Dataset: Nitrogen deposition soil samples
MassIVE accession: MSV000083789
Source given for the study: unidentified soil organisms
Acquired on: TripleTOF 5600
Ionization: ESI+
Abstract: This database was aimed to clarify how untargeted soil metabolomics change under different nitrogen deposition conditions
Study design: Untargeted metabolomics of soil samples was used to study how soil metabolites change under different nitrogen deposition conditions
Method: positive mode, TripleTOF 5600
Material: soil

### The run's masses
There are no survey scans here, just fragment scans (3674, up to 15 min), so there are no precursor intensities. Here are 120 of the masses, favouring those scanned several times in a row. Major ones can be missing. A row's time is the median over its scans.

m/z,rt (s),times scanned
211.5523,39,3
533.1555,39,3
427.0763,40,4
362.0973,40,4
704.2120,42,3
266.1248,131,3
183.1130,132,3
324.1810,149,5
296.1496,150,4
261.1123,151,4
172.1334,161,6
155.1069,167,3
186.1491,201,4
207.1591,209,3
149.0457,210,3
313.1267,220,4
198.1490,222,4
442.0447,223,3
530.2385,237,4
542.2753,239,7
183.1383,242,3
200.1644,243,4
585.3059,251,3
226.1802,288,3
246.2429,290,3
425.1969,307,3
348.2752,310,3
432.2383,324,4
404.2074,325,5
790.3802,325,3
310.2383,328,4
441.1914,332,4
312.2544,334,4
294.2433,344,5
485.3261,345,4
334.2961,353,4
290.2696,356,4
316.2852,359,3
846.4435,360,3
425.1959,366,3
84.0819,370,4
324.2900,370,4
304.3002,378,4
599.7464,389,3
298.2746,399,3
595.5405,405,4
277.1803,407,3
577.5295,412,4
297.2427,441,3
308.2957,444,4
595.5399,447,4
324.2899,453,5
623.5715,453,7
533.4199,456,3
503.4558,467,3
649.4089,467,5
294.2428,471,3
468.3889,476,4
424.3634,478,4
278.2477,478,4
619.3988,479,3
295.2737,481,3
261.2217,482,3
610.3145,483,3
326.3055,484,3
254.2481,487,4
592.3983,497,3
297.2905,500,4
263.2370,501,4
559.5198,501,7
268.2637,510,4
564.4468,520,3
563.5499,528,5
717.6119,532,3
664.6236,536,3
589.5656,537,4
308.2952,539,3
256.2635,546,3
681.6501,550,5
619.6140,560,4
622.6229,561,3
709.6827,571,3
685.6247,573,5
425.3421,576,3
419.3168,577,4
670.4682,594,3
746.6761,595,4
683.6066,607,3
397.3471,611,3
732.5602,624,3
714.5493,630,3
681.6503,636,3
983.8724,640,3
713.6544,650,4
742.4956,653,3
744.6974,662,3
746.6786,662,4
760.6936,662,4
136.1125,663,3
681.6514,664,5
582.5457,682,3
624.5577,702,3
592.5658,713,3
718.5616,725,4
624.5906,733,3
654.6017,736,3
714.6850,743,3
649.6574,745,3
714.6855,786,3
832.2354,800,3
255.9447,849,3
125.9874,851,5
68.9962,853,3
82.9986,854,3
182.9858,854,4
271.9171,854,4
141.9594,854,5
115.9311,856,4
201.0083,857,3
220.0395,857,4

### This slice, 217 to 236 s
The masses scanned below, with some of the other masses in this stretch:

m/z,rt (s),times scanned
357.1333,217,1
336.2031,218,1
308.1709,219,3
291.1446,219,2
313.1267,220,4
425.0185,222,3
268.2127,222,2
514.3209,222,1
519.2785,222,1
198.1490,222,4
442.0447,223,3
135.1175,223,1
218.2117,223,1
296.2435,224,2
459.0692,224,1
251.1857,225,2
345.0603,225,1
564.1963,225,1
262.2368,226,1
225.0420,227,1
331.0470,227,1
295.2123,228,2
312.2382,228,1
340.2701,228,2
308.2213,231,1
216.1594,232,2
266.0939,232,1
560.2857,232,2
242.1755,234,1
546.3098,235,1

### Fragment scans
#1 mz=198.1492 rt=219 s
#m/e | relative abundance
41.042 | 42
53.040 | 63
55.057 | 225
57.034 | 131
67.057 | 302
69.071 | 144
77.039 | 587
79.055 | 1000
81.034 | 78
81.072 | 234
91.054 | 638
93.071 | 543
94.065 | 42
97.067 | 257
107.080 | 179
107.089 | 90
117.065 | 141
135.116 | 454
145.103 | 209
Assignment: Ion formula C11H20NO2+; adduct and structure open. Estimated probability 1.00.
Annotated peaks: 57.034 = C3H5O+; 69.071 = C5H9+; 77.039 = C6H5+; 79.055 = C6H7+; 81.034 = C5H5O+; 91.054 = C7H7+; 93.071 = C7H9+; 94.065 = C6H8N+; 135.116 = C10H15+ loss of CH5NO2; 145.103 = C11H13+ loss of 2 H2O + NH3

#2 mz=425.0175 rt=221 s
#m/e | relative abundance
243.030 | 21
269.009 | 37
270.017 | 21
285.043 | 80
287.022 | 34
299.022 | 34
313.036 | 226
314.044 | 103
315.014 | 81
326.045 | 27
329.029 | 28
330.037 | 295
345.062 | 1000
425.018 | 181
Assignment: [M+H]+ of C17H12O11S; best candidate, uncertain: COc1cc2c(=O)oc3c(OC)c(OS(=O)(=O)O)cc4c(=O)oc(c1OC)c2c34. Estimated probability 0.53. Likely class: Tannins.
Annotated peaks: 345.062 = C17H13O8+ loss of SO3; 425.018 = precursor
Chance of each structure for C17H12O11S [M+H]+: COc1cc2c(=O)oc3c(OC)c(OS(=O)(=O)O)cc4c(=O)oc(c1OC)c2c34: 53%; not listed: 47%

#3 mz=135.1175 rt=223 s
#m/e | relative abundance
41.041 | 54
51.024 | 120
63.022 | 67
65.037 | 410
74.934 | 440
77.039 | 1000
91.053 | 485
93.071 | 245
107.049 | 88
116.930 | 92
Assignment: Ion formula C10H15+; adduct and structure open. Estimated probability 1.00.
Annotated peaks: 51.024 = C4H3+ loss of C6H12; 63.022 = C5H3+ loss of C5H12; 77.039 = C6H5+ loss of C4H10; 91.053 = C7H7+ loss of C3H8; 93.071 = C7H9+ loss of C3H6

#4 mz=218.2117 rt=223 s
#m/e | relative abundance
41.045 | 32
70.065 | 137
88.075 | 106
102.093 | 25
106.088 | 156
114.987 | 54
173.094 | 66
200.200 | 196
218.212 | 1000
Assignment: Ion formula C12H28NO2+; adduct and structure open. Estimated probability 1.00.
Annotated peaks: 200.200 = C12H26NO+ loss of H2O; 218.212 = precursor

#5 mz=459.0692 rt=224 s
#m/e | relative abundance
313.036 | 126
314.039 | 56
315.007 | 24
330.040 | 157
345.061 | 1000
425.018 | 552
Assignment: Tentative composition C17H19N2O11S+. This ion alone may not settle the call.

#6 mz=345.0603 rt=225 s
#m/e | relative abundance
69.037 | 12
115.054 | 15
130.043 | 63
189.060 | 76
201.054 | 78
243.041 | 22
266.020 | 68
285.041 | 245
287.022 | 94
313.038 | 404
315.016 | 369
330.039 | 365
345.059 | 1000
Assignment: Ion formula C17H13O8+; adduct and structure open. Estimated probability 1.00. Likely class: Tannins.
Annotated peaks: 201.054 = C12H9O3+; 285.041 = C15H9O6+ loss of C2H4O2; 345.059 = precursor

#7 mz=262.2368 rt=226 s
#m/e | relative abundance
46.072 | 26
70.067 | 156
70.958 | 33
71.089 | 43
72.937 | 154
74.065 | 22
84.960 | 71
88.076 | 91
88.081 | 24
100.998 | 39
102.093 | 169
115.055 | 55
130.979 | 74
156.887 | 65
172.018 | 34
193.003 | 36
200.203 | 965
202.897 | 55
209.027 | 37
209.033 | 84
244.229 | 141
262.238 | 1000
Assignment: Formula candidates: C14H32NO3+, score 0.68. If C14H32NO3+: fragments: 244.229 C14H30NO2+, 200.203 C12H26NO+, 88.076 C4H10NO+, 70.067 C4H8N+.

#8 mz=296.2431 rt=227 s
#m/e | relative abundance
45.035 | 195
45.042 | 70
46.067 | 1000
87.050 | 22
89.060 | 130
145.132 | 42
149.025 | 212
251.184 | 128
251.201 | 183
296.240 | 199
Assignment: Precursor loses C2H7N to 251.184. Small ions: 89.060 C4H9O2+, 45.035 C2H5O+.

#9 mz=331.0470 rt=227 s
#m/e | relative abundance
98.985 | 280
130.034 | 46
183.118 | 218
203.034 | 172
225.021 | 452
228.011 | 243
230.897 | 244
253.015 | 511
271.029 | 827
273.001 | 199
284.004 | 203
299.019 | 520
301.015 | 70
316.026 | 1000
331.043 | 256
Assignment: Precursor loses CH4O to 299.019. Formula candidates: C11H16NaO8S+, score 0.19.

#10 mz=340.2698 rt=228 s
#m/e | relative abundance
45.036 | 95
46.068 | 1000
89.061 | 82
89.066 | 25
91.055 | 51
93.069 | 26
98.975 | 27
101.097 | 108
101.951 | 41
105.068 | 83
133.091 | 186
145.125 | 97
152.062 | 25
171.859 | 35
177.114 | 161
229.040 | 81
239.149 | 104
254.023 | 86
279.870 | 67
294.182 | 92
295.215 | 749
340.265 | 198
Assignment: Small ions: 91.055 C7H7+, 89.061 C4H9O2+.

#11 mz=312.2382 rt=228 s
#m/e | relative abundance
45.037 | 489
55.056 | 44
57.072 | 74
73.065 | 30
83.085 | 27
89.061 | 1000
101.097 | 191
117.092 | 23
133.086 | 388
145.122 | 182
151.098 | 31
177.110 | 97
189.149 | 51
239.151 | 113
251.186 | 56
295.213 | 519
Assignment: [M+NH4]+ of C14H30O6, probably 2-[2-[2-[2-(2-butoxyethoxy)ethoxy]ethoxy]ethoxy]ethanol, CCCCOCCOCCOCCOCCOCCO. Estimated probability 0.72. Likely class: Organooxygen compounds.
Annotated peaks: 89.061 = C4H9O2+; 101.097 = C6H13O+; 133.086 = C6H13O3+; 145.122 = C8H17O2+; 239.151 = C10H23O6+ loss of C4H11N; 251.186 = C12H27O5+ loss of C2H7NO; 295.213 = C14H31O6+ loss of NH3
Chance of each structure for C14H30O6 [M+NH4]+: 2-[2-[2-[2-(2-butoxyethoxy)ethoxy]ethoxy]ethoxy]ethanol, CCCCOCCOCCOCCOCCOCCO: 72%; not listed: 28%

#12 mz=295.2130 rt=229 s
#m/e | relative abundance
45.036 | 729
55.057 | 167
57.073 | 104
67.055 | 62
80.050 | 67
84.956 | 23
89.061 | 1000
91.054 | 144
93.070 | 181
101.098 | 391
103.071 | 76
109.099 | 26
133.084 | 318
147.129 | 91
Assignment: Comes out with scan 11, and the two masses fit one molecule, C14H30O6, as [M+NH4]+ there and [M+H]+ here. So this ion is probably C14H31O6+.

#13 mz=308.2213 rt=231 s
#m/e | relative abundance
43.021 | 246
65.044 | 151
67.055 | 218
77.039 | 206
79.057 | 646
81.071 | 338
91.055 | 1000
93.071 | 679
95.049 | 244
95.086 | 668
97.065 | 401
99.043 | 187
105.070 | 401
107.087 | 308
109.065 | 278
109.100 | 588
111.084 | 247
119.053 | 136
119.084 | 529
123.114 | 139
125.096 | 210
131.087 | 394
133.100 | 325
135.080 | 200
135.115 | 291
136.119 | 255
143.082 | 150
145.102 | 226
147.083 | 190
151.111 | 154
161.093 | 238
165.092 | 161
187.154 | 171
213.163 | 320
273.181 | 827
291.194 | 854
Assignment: Tentative composition C18H30NO3+. Estimated probability 0.63.
Annotated peaks: 67.055 = C5H7+; 77.039 = C6H5+; 81.071 = C6H9+; 91.055 = C7H7+; 93.071 = C7H9+; 95.049 = C6H7O+; 95.086 = C7H11+; 97.065 = C6H9O+; 99.043 = C5H7O2+; 105.070 = C8H9+; 107.087 = C8H11+; 109.065 = C7H9O+; 109.100 = C8H13+; 125.096 = C8H13O+; 131.087 = C10H11+; 133.100 = C10H13+; 135.080 = C9H11O+; 145.102 = C11H13+; 151.111 = C10H15O+; 165.092 = C10H13O2+; 213.163 = C16H21+; 291.194 = C18H27O3+ loss of NH3

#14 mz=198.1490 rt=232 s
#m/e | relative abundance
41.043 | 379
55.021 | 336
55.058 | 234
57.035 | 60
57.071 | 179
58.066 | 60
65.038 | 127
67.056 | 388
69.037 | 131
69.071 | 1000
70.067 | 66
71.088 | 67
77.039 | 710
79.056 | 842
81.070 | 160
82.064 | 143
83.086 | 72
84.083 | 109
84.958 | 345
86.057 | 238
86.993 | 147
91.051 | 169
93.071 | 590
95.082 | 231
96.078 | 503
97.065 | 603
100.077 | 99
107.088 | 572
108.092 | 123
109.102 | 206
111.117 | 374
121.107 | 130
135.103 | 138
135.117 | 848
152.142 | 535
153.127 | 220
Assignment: Ion formula C11H20NO2+; adduct and structure open. Estimated probability 0.99.
Annotated peaks: 57.035 = C3H5O+; 57.071 = C4H9+; 58.066 = C3H8N+; 65.038 = C5H5+; 69.071 = C5H9+; 70.067 = C4H8N+; 77.039 = C6H5+; 79.056 = C6H7+; 81.070 = C6H9+; 82.064 = C5H8N+; 83.086 = C6H11+; 93.071 = C7H9+; 97.065 = C6H9O+; 100.077 = C5H10NO+ loss of C6H10O; 109.102 = C8H13+ loss of C3H7NO2; 111.117 = C8H15+ loss of C3H5NO2; 135.117 = C10H15+ loss of CH5NO2; 153.127 = C10H17O+ loss of CH3NO
Chance of each structure for C11H19NO2 [M+H]+: azacyclododecane-2,12-dione, O=C1CCCCCCCCCC(=O)N1: 10%; not listed: 90%

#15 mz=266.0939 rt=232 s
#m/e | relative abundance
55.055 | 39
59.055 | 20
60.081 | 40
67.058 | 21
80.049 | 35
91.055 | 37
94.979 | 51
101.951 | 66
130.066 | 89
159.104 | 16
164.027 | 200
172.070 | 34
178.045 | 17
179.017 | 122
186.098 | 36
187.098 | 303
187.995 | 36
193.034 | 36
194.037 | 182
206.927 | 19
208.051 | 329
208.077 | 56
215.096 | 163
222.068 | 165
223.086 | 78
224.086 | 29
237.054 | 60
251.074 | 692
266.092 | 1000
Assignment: Small ions: 130.066 C9H8N+, 91.055 C7H7+, 60.081 C3H10N+, 55.055 C4H7+.

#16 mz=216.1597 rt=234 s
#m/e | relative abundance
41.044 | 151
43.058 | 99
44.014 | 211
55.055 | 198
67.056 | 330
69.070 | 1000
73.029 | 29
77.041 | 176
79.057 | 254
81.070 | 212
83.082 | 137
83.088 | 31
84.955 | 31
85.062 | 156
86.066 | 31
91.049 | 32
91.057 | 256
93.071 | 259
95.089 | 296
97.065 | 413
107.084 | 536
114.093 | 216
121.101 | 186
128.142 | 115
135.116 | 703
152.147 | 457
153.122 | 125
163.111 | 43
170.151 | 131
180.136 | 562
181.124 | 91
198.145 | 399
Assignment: C11H22NO3+; most likely C11H21NO3 as [M+H]+. No structure assigned. Estimated probability 0.98.
Annotated peaks: 44.014 = CH2NO+; 55.055 = C4H7+; 69.070 = C5H9+; 81.070 = C6H9+; 93.071 = C7H9+; 97.065 = C6H9O+; 107.084 = C8H11+; 114.093 = C6H12NO+; 121.101 = C9H13+; 135.116 = C10H15+; 181.124 = C11H17O2+ loss of H2O + NH3
Chance of each structure for C11H21NO3 [M+H]+: 11-amino-11-oxoundecanoic acid, NC(=O)CCCCCCCCCC(=O)O (in silico): 18%; not listed: 82%

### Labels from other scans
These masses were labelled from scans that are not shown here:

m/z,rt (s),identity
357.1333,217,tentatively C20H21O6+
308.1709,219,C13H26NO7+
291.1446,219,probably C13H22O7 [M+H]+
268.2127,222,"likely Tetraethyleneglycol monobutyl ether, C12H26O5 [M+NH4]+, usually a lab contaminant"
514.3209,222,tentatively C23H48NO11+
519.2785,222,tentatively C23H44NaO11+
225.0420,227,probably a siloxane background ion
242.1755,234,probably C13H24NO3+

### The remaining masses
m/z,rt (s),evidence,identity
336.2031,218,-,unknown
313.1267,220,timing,probably [M+Na]+ of the molecule that gives 291.1446 (C13H22O7)
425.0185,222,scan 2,"tentatively COc1cc2c(=O)oc3c(OC)c(OS(=O)(=O)O)cc4c(=O)oc(c1OC)c2c34, C17H12O11S [M+H]+"
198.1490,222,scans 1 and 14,C11H20NO2+
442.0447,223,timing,probably [M+NH4]+ of the molecule that gives 425.0185 (C17H12O11S)
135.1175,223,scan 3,C10H15+
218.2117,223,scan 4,C12H28NO2+
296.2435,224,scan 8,unknown
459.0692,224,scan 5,tentatively C17H19N2O11S+
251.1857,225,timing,"probably [M+H]+ of the molecule that gives 268.2127 (likely Tetraethyleneglycol monobutyl ether), usually a lab contaminant"
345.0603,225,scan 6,C17H13O8+
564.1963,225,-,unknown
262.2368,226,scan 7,unknown
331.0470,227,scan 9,unknown
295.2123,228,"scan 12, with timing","probably [M+H]+ of the molecule that gives 312.2382 (C14H30O6), usually a lab contaminant"
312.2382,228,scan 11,"likely 2-[2-[2-[2-(2-butoxyethoxy)ethoxy]ethoxy]ethoxy]ethanol, C14H30O6 [M+NH4]+, usually a lab contaminant"
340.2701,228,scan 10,unknown
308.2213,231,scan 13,tentatively C18H30NO3+
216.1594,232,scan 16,probably C11H21NO3 [M+H]+
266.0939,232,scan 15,unknown
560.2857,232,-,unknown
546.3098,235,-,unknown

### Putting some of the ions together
- At 219 s, 2 masses probably come from one molecule, C13H22O7: 291.1446 [M+H]+ and 313.1267 [M+Na]+.
- At 222 s, 2 masses probably come from one molecule, tentatively COc1cc2c(=O)oc3c(OC)c(OS(=O)(=O)O)cc4c(=O)oc(c1OC)c2c34 (C17H12O11S): 425.0185 [M+H]+ and 442.0447 [M+NH4]+.
- At 222 s, 2 masses probably come from one molecule, likely Tetraethyleneglycol monobutyl ether (C12H26O5), usually a lab contaminant: 268.2127 [M+NH4]+ and 251.1857 [M+H]+.
- At 228 s, 2 masses probably come from one molecule, likely 2-[2-[2-[2-(2-butoxyethoxy)ethoxy]ethoxy]ethoxy]ethanol (C14H30O6), usually a lab contaminant: 312.2382 [M+NH4]+ and 295.2123 [M+H]+.